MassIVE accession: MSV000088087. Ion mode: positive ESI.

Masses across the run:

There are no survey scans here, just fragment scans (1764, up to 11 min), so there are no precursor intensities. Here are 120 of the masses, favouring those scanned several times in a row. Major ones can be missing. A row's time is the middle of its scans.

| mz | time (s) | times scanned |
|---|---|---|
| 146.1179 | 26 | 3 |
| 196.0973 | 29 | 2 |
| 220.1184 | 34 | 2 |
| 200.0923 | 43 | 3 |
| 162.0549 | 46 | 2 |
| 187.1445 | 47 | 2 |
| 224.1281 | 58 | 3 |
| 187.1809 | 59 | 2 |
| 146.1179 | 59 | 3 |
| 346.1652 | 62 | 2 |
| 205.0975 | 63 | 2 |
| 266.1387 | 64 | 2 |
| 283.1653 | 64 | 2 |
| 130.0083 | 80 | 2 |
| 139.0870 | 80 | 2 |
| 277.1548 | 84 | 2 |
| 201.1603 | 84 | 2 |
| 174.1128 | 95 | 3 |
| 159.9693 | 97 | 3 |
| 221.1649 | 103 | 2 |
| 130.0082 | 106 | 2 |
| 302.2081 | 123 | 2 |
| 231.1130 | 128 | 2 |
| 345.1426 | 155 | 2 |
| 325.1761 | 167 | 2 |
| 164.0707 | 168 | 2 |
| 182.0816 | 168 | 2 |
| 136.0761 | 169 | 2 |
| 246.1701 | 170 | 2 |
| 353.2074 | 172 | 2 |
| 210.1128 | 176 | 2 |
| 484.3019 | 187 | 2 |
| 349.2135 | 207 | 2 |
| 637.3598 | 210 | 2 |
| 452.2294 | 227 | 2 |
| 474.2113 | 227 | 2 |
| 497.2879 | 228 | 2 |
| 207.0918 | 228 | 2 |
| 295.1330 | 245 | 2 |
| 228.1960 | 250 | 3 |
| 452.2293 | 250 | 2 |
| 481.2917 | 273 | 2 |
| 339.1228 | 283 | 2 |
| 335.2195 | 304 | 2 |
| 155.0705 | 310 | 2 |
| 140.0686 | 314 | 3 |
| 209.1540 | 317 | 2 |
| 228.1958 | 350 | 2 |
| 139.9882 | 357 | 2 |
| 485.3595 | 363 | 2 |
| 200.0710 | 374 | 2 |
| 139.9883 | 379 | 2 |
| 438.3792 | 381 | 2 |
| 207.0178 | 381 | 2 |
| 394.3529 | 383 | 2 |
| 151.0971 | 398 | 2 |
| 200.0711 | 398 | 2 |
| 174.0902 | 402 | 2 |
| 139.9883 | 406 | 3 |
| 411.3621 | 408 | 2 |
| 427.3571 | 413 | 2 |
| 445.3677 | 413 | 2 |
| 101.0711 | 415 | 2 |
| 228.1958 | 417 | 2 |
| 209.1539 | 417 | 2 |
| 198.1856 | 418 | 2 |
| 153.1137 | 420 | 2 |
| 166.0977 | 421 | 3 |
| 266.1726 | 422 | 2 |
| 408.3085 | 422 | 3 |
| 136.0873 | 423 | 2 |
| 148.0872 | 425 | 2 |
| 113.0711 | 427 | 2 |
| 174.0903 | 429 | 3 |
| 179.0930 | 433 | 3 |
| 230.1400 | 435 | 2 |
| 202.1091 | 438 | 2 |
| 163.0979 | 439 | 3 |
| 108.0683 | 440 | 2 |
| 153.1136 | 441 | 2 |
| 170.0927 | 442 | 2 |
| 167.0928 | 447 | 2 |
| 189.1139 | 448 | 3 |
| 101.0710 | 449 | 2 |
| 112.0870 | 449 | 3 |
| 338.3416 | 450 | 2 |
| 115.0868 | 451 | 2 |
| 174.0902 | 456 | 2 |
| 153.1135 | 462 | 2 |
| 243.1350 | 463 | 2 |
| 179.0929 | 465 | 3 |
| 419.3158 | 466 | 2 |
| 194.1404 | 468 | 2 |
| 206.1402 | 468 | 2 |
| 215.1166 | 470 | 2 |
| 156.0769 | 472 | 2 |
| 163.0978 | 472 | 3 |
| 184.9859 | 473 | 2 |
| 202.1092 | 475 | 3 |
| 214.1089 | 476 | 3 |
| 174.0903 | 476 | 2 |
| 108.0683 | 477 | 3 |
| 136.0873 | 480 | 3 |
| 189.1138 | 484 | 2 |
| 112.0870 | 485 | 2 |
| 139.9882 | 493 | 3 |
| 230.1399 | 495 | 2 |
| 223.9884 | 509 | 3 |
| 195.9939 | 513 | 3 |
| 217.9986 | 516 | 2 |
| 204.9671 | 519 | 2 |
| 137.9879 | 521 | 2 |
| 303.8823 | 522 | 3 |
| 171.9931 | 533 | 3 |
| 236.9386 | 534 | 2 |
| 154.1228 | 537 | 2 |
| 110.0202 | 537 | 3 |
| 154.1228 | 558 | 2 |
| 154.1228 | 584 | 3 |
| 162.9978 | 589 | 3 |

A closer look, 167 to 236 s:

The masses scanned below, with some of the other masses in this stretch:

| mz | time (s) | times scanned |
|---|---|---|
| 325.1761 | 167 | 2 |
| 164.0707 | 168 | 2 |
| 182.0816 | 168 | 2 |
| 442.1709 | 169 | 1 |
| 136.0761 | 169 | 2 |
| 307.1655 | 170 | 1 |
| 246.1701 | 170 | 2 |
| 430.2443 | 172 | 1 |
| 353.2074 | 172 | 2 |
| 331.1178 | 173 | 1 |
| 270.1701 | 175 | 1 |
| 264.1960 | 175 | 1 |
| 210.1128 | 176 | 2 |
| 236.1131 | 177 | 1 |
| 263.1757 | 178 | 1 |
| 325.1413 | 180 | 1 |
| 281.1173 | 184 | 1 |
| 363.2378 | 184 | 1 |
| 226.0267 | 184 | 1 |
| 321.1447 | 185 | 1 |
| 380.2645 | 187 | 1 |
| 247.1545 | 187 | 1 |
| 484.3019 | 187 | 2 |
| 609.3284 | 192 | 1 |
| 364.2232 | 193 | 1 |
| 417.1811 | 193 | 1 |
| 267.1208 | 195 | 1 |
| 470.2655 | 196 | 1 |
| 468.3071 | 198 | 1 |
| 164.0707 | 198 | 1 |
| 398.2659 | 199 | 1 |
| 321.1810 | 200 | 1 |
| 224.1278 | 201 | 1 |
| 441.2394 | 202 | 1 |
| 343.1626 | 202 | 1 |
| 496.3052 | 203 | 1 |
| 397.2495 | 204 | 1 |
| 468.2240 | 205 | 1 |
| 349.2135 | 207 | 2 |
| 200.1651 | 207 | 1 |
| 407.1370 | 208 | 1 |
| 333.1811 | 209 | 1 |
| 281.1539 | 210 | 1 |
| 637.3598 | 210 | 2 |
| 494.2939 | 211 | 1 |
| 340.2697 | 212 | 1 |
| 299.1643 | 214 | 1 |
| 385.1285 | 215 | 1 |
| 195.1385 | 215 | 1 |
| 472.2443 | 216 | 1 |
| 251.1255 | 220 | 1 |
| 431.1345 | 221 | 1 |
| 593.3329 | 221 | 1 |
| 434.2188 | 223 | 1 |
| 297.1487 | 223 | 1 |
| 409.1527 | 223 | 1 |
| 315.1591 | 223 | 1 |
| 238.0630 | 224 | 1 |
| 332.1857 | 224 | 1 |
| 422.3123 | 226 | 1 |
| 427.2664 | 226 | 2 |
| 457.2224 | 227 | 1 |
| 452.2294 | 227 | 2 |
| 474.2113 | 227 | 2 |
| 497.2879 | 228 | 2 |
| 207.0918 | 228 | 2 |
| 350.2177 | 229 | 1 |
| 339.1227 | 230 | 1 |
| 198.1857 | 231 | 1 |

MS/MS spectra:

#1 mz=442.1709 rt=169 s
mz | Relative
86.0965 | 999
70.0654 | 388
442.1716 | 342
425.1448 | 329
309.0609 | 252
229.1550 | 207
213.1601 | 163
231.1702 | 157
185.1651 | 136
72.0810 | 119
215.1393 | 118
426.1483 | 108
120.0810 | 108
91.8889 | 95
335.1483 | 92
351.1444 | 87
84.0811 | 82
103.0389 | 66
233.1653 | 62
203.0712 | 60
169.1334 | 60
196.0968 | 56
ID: Losses from the precursor: NH3 to 425.1448. Small ions: 120.0810 C8H10N+, 103.0389 C4H7O3+, 86.0965 C5H12N+, 84.0811 C5H10N+, 72.0810 C4H10N+, 70.0654 C4H8N+. Often a marker: 86.0965 (leucine or isoleucine immonium), 70.0654 (proline immonium); isomers are possible.

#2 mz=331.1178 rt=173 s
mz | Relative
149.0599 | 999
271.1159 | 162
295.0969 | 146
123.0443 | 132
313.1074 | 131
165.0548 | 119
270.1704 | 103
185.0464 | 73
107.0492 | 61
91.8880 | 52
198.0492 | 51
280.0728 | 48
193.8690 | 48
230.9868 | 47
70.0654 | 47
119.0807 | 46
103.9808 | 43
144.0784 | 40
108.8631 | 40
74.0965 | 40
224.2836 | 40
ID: Likely formula C18H18O6 ([M+H]+, ion C18H19O6+). Class: Furanoid lignans.
Candidates for C18H18O6 [M+H]+, with the chance of each:
- 3,4-bis[(3,4-dihydroxyphenyl)methyl]oxolan-2-one, O=C1OCC(Cc2ccc(O)c(O)c2)C1Cc1ccc(O)c(O)c1 0.13
- O=C1OCC(Cc2cc(O)cc(O)c2)C1Cc1cc(O)cc(O)c1 (in silico) 0.06
- something else 0.81
Annotated peaks:
- 107.0492 C7H7O+
- 123.0443 C7H7O2+
- 149.0599 C9H9O2+
- 165.0548 C9H9O3+
- 295.0969 C18H15O4+ (loss of 2 H2O)
- 313.1074 C18H17O5+ (loss of H2O)

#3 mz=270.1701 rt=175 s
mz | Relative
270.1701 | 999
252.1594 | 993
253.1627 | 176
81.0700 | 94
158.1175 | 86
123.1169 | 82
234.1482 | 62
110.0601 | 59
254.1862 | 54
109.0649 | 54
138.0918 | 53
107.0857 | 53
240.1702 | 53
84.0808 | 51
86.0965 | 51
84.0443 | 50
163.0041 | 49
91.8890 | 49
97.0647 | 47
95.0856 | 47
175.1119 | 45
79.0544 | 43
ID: The ion is C14H24NO4+.
Annotated peaks:
- 79.0544 C6H7+
- 81.0700 C6H9+
- 84.0443 C4H6NO+
- 84.0808 C5H10N+
- 86.0965 C5H12N+
- 95.0856 C7H11+
- 97.0647 C6H9O+
- 107.0857 C8H11+
- 109.0649 C7H9O+
- 110.0601 C6H8NO+
- 123.1169 C9H15+
- 138.0918 C8H12NO+
- 158.1175 C8H16NO2+
- 175.1119 C12H15O+
- 252.1594 C14H22NO3+ (loss of H2O)
- 270.1701 precursor

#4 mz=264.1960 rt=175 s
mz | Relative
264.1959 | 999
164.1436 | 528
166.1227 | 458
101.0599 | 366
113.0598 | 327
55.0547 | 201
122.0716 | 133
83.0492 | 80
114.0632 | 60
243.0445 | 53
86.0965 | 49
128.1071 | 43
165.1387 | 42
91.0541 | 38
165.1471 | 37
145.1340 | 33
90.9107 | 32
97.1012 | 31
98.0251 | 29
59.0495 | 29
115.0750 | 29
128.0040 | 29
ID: Best ion formula, uncertain: C16H26NO2+.
Annotated peaks:
- 55.0547 C4H7+
- 59.0495 C3H7O+
- 83.0492 C5H7O+
- 86.0965 C5H12N+
- 91.0541 C7H7+
- 97.1012 C7H13+
- 101.0599 C5H9O2+
- 113.0598 C6H9O2+
- 115.0750 C6H11O2+
- 128.1071 C7H14NO+
- 164.1436 C11H18N+
- 166.1227 C10H16NO+ (loss of C6H10O)
- 264.1959 precursor

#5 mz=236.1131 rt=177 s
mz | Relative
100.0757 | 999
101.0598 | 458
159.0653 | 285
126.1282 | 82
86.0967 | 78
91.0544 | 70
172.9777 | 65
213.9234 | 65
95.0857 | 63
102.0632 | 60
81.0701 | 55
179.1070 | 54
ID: The ion is C9H18NO6+.
Annotated peaks:
- 81.0701 C6H9+
- 91.0544 C7H7+
- 95.0857 C7H11+
- 101.0598 C5H9O2+
- 159.0653 C7H11O4+ (loss of C2H7NO2)

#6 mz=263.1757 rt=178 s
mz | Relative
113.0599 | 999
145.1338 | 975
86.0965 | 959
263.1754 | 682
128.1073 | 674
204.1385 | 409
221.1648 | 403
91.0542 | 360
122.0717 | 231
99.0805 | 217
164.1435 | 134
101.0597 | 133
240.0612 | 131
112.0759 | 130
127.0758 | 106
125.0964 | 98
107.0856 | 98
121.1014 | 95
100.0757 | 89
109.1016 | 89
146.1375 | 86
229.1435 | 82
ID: [M+H]+ of C15H22N2O2; best candidate, uncertain: N1-acetyl-N7-phenylacetyl cadaverine, CC(=O)NCCCCCNC(=O)Cc1ccccc1. Class: Benzene and substituted derivatives.
Candidates for C15H22N2O2 [M+H]+, with the chance of each:
- N1-acetyl-N7-phenylacetyl cadaverine, CC(=O)NCCCCCNC(=O)Cc1ccccc1 0.70
- something else 0.30
Annotated peaks:
- 86.0965 C5H12N+
- 91.0542 C7H7+
- 99.0805 C6H11O+
- 100.0757 C5H10NO+
- 101.0597 C5H9O2+
- 107.0856 C8H11+
- 109.1016 C8H13+
- 112.0759 C6H10NO+
- 113.0599 C6H9O2+
- 121.1014 C9H13+
- 125.0964 C8H13O+
- 127.0758 C7H11O2+
- 128.1073 C7H14NO+
- 145.1338 C7H17N2O+
- 164.1435 C11H18N+ (loss of C4H5NO2)
- 204.1385 C13H18NO+ (loss of C2H5NO)
- 221.1648 C13H21N2O+ (loss of C2H2O)
- 263.1754 precursor

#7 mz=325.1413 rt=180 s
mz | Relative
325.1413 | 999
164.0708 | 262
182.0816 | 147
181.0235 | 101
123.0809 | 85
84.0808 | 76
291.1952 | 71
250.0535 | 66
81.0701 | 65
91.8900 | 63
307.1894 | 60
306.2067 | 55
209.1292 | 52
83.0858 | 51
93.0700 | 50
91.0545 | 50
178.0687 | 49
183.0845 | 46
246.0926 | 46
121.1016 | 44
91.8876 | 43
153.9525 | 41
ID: Small ions: 123.0809 C8H11O+, 121.1016 C9H13+, 93.0700 C7H9+, 91.0545 C7H7+, 84.0808 C5H10N+, 83.0858 C6H11+, 81.0701 C6H9+. Often a marker: 91.0545 (benzyl or tropylium), 84.0808 (lysine or pipecolate immonium); isomers are possible.

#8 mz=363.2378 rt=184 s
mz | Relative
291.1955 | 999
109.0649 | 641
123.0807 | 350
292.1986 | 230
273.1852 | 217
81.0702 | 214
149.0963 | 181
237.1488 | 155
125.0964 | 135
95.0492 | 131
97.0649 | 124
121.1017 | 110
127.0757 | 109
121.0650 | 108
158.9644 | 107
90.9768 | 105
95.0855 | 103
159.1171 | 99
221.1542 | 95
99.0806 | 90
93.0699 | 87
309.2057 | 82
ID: Likely formula C18H34O7 ([M+H]+, ion C18H35O7+).
Annotated peaks:
- 81.0702 C6H9+
- 93.0699 C7H9+
- 95.0492 C6H7O+
- 95.0855 C7H11+
- 97.0649 C6H9O+
- 99.0806 C6H11O+
- 109.0649 C7H9O+
- 121.0650 C8H9O+
- 121.1017 C9H13+
- 123.0807 C8H11O+
- 125.0964 C8H13O+
- 127.0757 C7H11O2+
- 149.0963 C10H13O+
- 159.1171 C12H15+
- 273.1852 C18H25O2+
- 291.1955 C18H27O3+
- 309.2057 C18H29O4+ (loss of 3 H2O)

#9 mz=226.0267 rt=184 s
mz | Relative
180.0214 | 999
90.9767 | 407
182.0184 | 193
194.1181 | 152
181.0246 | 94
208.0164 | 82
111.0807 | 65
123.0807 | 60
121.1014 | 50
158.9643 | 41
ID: Losses from the precursor: CH2O2 to 180.0214.

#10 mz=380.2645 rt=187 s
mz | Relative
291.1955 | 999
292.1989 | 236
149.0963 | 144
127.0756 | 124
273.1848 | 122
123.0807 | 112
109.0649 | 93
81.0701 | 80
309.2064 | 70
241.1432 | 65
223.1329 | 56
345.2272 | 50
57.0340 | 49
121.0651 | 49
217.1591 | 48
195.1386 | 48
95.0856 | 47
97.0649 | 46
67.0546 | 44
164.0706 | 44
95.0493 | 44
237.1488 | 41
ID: Appears at about the same time as scan 8, and the two masses fit one molecule, C18H34O7, as [M+H]+ there and [M+NH4]+ here. The ion is then C18H38NO7+.
Annotated peaks:
- 57.0340 C3H5O+
- 67.0546 C5H7+
- 81.0701 C6H9+
- 95.0493 C6H7O+
- 95.0856 C7H11+
- 97.0649 C6H9O+
- 109.0649 C7H9O+
- 121.0651 C8H9O+
- 123.0807 C8H11O+
- 127.0756 C7H11O2+
- 149.0963 C10H13O+
- 164.0706 C9H10NO2+
- 195.1386 C12H19O2+
- 217.1591 C15H21O+
- 291.1955 C18H27O3+
- 309.2064 C18H29O4+
- 345.2272 C18H33O6+ (loss of H2O + NH3)

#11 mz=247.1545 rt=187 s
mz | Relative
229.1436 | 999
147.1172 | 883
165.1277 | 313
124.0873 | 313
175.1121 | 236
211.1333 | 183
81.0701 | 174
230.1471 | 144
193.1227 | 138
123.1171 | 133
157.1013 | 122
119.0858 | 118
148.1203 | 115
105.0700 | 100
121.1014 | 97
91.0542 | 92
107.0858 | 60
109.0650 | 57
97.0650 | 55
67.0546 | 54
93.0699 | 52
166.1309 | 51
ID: Likely formula C12H22O5 ([M+H]+, ion C12H23O5+).
Annotated peaks:
- 67.0546 C5H7+
- 81.0701 C6H9+
- 91.0542 C7H7+
- 93.0699 C7H9+
- 97.0650 C6H9O+
- 105.0700 C8H9+
- 107.0858 C8H11+
- 109.0650 C7H9O+
- 119.0858 C9H11+
- 121.1014 C9H13+
- 123.1171 C9H15+
- 147.1172 C11H15+
- 157.1013 C12H13+
- 165.1277 C11H17O+
- 175.1121 C12H15O+
- 193.1227 C12H17O2+ (loss of 3 H2O)
- 211.1333 C12H19O3+ (loss of 2 H2O)
- 229.1436 C12H21O4+ (loss of H2O)

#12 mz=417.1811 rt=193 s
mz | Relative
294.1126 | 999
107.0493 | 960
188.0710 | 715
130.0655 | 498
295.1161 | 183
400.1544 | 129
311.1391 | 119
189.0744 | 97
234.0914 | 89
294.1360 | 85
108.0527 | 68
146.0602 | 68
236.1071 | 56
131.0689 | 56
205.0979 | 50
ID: Likely formula C25H24N2O4 ([M+H]+, ion C25H25N2O4+).
Annotated peaks:
- 107.0493 C7H7O+
- 130.0655 C9H8N+
- 146.0602 C9H8NO+
- 188.0710 C11H10NO2+
- 205.0979 C11H13N2O2+
- 234.0914 C16H12NO+
- 236.1071 C16H14NO+
- 294.1126 C18H16NO3+
- 311.1391 C18H19N2O3+
- 400.1544 C25H22NO4+ (loss of NH3)

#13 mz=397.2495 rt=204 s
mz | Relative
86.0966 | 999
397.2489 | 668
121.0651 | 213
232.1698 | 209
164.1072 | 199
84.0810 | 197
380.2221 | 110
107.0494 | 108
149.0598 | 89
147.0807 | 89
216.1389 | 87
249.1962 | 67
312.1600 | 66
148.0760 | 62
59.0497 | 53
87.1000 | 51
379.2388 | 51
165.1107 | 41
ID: Likely formula C24H32N2O3 ([M+H]+, ion C24H33N2O3+).
Annotated peaks:
- 59.0497 C3H7O+
- 84.0810 C5H10N+
- 86.0966 C5H12N+
- 107.0494 C7H7O+
- 121.0651 C8H9O+
- 147.0807 C10H11O+
- 148.0760 C9H10NO+
- 149.0598 C9H9O2+
- 164.1072 C10H14NO+
- 216.1389 C14H18NO+
- 232.1698 C15H22NO+
- 249.1962 C15H25N2O+
- 312.1600 C19H22NO3+ (loss of C5H11N)
- 379.2388 C24H31N2O2+ (loss of H2O)
- 380.2221 C24H30NO3+ (loss of NH3)
- 397.2489 precursor

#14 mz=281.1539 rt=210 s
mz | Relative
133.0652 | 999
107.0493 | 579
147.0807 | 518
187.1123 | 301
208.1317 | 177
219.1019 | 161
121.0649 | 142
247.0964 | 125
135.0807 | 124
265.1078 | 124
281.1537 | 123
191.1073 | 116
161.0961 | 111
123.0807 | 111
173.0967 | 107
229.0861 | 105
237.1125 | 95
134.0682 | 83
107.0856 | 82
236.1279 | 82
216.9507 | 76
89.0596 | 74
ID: Best ion formula, uncertain: C19H21O2+.
Annotated peaks:
- 107.0493 C7H7O+
- 107.0856 C8H11+
- 121.0649 C8H9O+
- 123.0807 C8H11O+
- 133.0652 C9H9O+
- 135.0807 C9H11O+
- 147.0807 C10H11O+
- 161.0961 C11H13O+
- 173.0967 C12H13O+
- 187.1123 C13H15O+ (loss of C6H6O)
- 191.1073 C12H15O2+ (loss of C7H6)
- 281.1537 precursor

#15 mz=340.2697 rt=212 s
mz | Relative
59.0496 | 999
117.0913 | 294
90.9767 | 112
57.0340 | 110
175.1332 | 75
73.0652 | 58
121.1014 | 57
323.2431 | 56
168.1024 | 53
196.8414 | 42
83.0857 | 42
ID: Likely formula C16H34O6 ([M+NH4]+, ion C16H38NO6+). Class: Organooxygen compounds.
Candidates for C16H34O6 [M+NH4]+, with the chance of each:
- COCC(C)OCC(C)OCC(C)OCC(C)OCC(C)O 0.10
- COC(C)COC(C)COC(C)COC(C)COC(C)CO 0.10
- something else 0.80
Annotated peaks:
- 57.0340 C3H5O+
- 59.0496 C3H7O+
- 73.0652 C4H9O+
- 83.0857 C6H11+
- 117.0913 C6H13O2+
- 121.1014 C9H13+
- 168.1024 C9H14NO2+
- 175.1332 C9H19O3+
- 323.2431 C16H35O6+ (loss of NH3)

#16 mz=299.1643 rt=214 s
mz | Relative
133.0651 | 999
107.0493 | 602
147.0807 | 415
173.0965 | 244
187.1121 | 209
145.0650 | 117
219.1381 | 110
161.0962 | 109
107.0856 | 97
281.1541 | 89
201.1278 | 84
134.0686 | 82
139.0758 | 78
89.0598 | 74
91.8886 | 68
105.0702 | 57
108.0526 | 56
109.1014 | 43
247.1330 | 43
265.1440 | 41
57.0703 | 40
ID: Level 3: related to the [M+H-H2O]+ ion of Enterodiol, OCC(Cc1cccc(O)c1)C(CO)Cc1cccc(O)c1, with +CH2 (+14.0157 Da). Ion formula C19H23O3+. The formula is firmer than the structure.
Annotated peaks:
- 105.0702 C8H9+
- 107.0493 C7H7O+
- 133.0651 C9H9O+
- 145.0650 C10H9O+
- 147.0807 C10H11O+
- 161.0962 C11H13O+
- 173.0965 C12H13O+
- 187.1121 C13H15O+
- 281.1541 C19H21O2+ (loss of H2O)

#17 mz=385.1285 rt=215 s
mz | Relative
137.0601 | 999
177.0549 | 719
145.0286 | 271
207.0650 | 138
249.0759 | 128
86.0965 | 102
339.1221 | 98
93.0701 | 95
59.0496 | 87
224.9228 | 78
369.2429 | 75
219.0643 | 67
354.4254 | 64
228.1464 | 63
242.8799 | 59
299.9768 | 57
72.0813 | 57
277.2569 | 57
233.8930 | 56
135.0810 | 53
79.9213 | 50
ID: Small ions: 135.0810 C9H11O+, 93.0701 C7H9+, 86.0965 C5H12N+, 72.0813 C4H10N+, 59.0496 C3H7O+.

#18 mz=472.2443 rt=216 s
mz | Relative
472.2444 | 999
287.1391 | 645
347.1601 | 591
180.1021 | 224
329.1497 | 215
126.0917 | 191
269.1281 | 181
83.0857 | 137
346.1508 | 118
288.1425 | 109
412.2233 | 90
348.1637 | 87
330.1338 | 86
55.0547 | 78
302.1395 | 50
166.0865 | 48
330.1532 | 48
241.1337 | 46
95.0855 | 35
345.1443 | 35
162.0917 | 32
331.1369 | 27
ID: Likely formula C25H33N3O6 ([M+H]+, ion C25H34N3O6+). Class: Tetrapyrroles and derivatives.
Annotated peaks:
- 55.0547 C4H7+
- 83.0857 C6H11+
- 95.0855 C7H11+
- 126.0917 C7H12NO+
- 162.0917 C10H12NO+
- 166.0865 C9H12NO2+
- 180.1021 C10H14NO2+
- 241.1337 C15H17N2O+
- 269.1281 C16H17N2O2+
- 287.1391 C16H19N2O3+
- 302.1395 C17H20NO4+
- 329.1497 C18H21N2O4+
- 330.1338 C18H20NO5+
- 345.1443 C18H21N2O5+
- 347.1601 C18H23N2O5+
- 412.2233 C23H30N3O4+ (loss of C2H4O2)
- 472.2444 precursor

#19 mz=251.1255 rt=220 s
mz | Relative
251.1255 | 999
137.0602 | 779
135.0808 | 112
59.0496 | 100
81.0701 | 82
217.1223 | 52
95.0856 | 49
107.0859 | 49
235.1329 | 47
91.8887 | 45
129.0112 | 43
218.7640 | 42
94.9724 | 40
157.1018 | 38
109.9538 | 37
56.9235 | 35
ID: The ion is C12H20NaO4+.
Annotated peaks:
- 59.0496 C3H7O+
- 81.0701 C6H9+
- 95.0856 C7H11+
- 107.0859 C8H11+
- 135.0808 C9H11O+
- 137.0602 C8H9O2+
- 157.1018 C12H13+
- 251.1255 precursor

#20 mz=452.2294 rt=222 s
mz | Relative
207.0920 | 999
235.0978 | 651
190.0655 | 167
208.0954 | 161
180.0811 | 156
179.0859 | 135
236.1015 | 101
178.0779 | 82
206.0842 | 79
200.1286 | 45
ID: [M+H]+, C24H29N5O4, CC(O)CCC(=O)N(Cc1ccc(-c2ccccc2-c2nn[nH]n2)cc1)C(C(=O)O)C(C)C, Valeryl-4-hydroxyvalsartan [level 2]. (Carboxylic acids and derivatives).
Annotated peaks:
- 179.0859 C14H11+
- 180.0811 C13H10N+
- 190.0655 C14H8N+
- 200.1286 C10H18NO3+
- 207.0920 C14H11N2+

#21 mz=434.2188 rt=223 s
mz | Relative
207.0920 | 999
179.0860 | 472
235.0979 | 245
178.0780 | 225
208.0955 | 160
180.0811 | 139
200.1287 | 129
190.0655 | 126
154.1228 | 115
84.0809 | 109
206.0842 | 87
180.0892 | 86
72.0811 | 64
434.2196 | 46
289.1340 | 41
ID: Comes out with scan 20, and together they fit one molecule, C24H29N5O4, as [M+H]+ there and [M+H-H2O]+ here. The ion is then C24H28N5O3+.
Annotated peaks:
- 72.0811 C4H10N+
- 84.0809 C5H10N+
- 154.1228 C9H16NO+
- 178.0780 C14H10+•
- 179.0860 C14H11+
- 180.0811 C13H10N+
- 190.0655 C14H8N+
- 200.1287 C10H18NO3+
- 207.0920 C14H11N2+
- 235.0979 C14H11N4+
- 289.1340 C19H17N2O+
- 434.2196 precursor

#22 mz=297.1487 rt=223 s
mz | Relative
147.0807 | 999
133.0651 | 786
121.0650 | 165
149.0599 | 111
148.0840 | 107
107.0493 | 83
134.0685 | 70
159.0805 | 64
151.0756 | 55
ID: The ion is C19H21O3+.
Annotated peaks:
- 107.0493 C7H7O+
- 121.0650 C8H9O+
- 133.0651 C9H9O+
- 147.0807 C10H11O+
- 149.0599 C9H9O2+
- 151.0756 C9H11O2+
- 159.0805 C11H11O+

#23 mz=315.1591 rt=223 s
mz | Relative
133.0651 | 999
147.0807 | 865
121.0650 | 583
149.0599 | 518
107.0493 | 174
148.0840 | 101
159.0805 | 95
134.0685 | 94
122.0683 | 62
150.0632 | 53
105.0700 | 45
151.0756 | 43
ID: Likely formula C19H22O4 ([M+H]+, ion C19H23O4+). Class: Diarylheptanoids.
Annotated peaks:
- 105.0700 C8H9+
- 107.0493 C7H7O+
- 121.0650 C8H9O+
- 133.0651 C9H9O+
- 147.0807 C10H11O+
- 149.0599 C9H9O2+
- 151.0756 C9H11O2+
- 159.0805 C11H11O+

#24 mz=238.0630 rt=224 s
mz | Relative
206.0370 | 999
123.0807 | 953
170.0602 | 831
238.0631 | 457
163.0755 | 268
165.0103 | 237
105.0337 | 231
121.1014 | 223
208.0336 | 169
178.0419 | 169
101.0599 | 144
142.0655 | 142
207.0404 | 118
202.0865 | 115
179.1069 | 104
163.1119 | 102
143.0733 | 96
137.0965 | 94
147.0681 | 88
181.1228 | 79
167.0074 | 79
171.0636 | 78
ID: Likely formula C12H12ClNO2 ([M+H]+, ion C12H13ClNO2+).
Annotated peaks:
- 101.0599 C5H9O2+
- 105.0337 C7H5O+
- 121.1014 C9H13+
- 123.0807 C8H11O+
- 137.0965 C9H13O+
- 142.0655 C10H8N+ (loss of C2H5ClO2)
- 163.0755 C10H11O2+ (loss of C2H2ClN)
- 165.0103 C9H6ClO+ (loss of C3H7NO)
- 170.0602 C11H8NO+
- 178.0419 C10H9ClN+ (loss of C2H4O2)
- 202.0865 C12H12NO2+ (loss of HCl)
- 206.0370 C11H9ClNO+ (loss of CH4O)
- 238.0631 precursor

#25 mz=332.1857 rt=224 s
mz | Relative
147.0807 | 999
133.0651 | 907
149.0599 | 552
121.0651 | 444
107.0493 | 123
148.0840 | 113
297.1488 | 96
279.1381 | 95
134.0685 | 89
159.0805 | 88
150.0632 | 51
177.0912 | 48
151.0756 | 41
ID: Appears at about the same time as scan 23, and together they fit one molecule, C19H22O4, as [M+H]+ there and [M+NH4]+ here. That would make the ion C19H26NO4+.
Annotated peaks:
- 107.0493 C7H7O+
- 121.0651 C8H9O+
- 133.0651 C9H9O+
- 147.0807 C10H11O+
- 149.0599 C9H9O2+
- 151.0756 C9H11O2+
- 159.0805 C11H11O+
- 177.0912 C11H13O2+
- 279.1381 C19H19O2+ (loss of 2 H2O + NH3)
- 297.1488 C19H21O3+ (loss of H2O + NH3)

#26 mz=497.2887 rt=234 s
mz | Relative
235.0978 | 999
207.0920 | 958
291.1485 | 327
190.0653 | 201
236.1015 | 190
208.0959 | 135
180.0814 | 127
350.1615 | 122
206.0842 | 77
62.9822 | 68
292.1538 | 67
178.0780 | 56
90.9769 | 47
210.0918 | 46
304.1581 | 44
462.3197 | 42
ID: Best ion formula, uncertain: C26H37N6O4+. Class: Carboxylic acids and derivatives.
Annotated peaks:
- 180.0814 C13H10N+
- 190.0653 C14H8N+
- 207.0920 C14H11N2+
- 210.0918 C14H12NO+
- 350.1615 C19H20N5O2+

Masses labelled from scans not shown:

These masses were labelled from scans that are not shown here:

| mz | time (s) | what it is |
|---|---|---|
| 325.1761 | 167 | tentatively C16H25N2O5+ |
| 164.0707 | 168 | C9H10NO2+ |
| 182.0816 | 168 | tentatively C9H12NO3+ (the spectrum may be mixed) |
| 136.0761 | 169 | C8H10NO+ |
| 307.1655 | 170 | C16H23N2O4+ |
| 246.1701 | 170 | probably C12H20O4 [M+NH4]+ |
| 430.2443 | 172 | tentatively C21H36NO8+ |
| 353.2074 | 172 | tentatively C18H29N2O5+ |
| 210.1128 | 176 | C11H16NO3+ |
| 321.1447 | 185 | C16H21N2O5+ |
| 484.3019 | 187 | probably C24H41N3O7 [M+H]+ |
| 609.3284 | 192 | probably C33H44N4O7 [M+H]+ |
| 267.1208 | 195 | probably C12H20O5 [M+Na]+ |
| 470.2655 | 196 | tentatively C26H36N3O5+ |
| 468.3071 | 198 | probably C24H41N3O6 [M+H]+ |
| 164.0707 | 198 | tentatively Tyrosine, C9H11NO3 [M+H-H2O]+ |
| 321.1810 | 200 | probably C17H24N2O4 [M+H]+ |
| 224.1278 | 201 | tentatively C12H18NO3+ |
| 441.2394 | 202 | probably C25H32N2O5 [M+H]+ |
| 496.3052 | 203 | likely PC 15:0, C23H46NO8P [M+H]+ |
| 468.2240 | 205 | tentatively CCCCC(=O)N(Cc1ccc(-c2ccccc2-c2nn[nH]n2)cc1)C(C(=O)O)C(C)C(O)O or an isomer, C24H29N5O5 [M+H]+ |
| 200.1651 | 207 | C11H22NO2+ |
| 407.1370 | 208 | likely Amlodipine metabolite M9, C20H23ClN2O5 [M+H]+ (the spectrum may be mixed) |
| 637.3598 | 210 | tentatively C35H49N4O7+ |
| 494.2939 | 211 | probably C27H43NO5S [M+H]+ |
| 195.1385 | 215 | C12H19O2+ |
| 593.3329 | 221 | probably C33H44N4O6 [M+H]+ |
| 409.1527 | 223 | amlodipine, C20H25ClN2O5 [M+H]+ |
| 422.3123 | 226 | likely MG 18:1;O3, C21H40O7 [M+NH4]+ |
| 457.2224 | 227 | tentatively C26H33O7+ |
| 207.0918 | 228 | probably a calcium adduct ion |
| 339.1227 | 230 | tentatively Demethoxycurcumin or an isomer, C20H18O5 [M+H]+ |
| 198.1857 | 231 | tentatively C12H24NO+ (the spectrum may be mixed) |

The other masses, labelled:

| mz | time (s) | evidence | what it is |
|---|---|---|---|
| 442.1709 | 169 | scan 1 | unknown |
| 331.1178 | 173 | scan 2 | probably C18H18O6 [M+H]+ |
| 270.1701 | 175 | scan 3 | C14H24NO4+ |
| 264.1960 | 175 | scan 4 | tentatively C16H26NO2+ |
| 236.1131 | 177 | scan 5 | C9H18NO6+ |
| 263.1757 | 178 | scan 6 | tentatively N1-acetyl-N7-phenylacetyl cadaverine, C15H22N2O2 [M+H]+ |
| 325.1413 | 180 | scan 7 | unknown |
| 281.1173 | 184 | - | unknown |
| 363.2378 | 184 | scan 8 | probably C18H34O7 [M+H]+ |
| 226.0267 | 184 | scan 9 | unknown |
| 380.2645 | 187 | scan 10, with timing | probably [M+NH4]+ of the molecule that gives 363.2378 (C18H34O7) |
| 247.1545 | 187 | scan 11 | probably C12H22O5 [M+H]+ |
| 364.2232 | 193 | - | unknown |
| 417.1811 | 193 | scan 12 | probably C25H24N2O4 [M+H]+ |
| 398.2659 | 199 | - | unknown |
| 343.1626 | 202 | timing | probably [M+Na]+ of the molecule that gives 321.1810 (C17H24N2O4) |
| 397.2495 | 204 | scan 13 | probably C24H32N2O3 [M+H]+ |
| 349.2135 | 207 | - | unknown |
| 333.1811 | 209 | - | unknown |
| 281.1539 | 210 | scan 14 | tentatively C19H21O2+ |
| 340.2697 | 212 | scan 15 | probably C16H34O6 [M+NH4]+ |
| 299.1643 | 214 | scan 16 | C19H23O3+ |
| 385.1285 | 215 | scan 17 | unknown |
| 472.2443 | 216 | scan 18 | probably C25H33N3O6 [M+H]+ |
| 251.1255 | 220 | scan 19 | C12H20NaO4+ |
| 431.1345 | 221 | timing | probably [M+Na]+ of the molecule that gives 409.1527 (amlodipine) |
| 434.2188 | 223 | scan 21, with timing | probably [M+H-H2O]+ of the molecule that gives 452.2294 (putatively Valeryl-4-hydroxyvalsartan) |
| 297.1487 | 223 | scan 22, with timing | probably [M+H-H2O]+ of the molecule that gives 315.1591 (C19H22O4) |
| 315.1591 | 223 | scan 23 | probably C19H22O4 [M+H]+ |
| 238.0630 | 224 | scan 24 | probably C12H12ClNO2 [M+H]+ |
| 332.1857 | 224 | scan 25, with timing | probably [M+NH4]+ of the molecule that gives 315.1591 (C19H22O4) |
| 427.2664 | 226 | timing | probably [M+Na]+ of the molecule that gives 422.3123 (likely MG 18:1;O3) |
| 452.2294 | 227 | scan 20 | putatively Valeryl-4-hydroxyvalsartan, C24H29N5O4 [M+H]+ |
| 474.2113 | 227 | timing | probably [M+Na]+ of the molecule that gives 452.2294 (putatively Valeryl-4-hydroxyvalsartan) |
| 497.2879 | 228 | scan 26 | tentatively C26H37N6O4+ |
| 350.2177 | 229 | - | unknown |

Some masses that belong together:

- At 184 s, 2 masses probably come from one molecule, C18H34O7: 363.2378 [M+H]+ and 380.2645 [M+NH4]+.
- At 200 s, 2 masses probably come from one molecule, C17H24N2O4: 321.1810 [M+H]+ and 343.1626 [M+Na]+.
- At 223 s, 2 masses probably come from one molecule, amlodipine (C20H25ClN2O5): 409.1527 [M+H]+ and 431.1345 [M+Na]+.
- At 223 s, 3 masses probably come from one molecule, C19H22O4: 315.1591 [M+H]+, 332.1857 [M+NH4]+ and 297.1487 [M+H-H2O]+.
- At 226 s, 2 masses probably come from one molecule, likely MG 18:1;O3 (C21H40O7): 422.3123 [M+NH4]+ and 427.2664 [M+Na]+.
- At 227 s, 3 masses probably come from one molecule, putatively Valeryl-4-hydroxyvalsartan (C24H29N5O4): 452.2294 [M+H]+, 474.2113 [M+Na]+ and 434.2188 [M+H-H2O]+.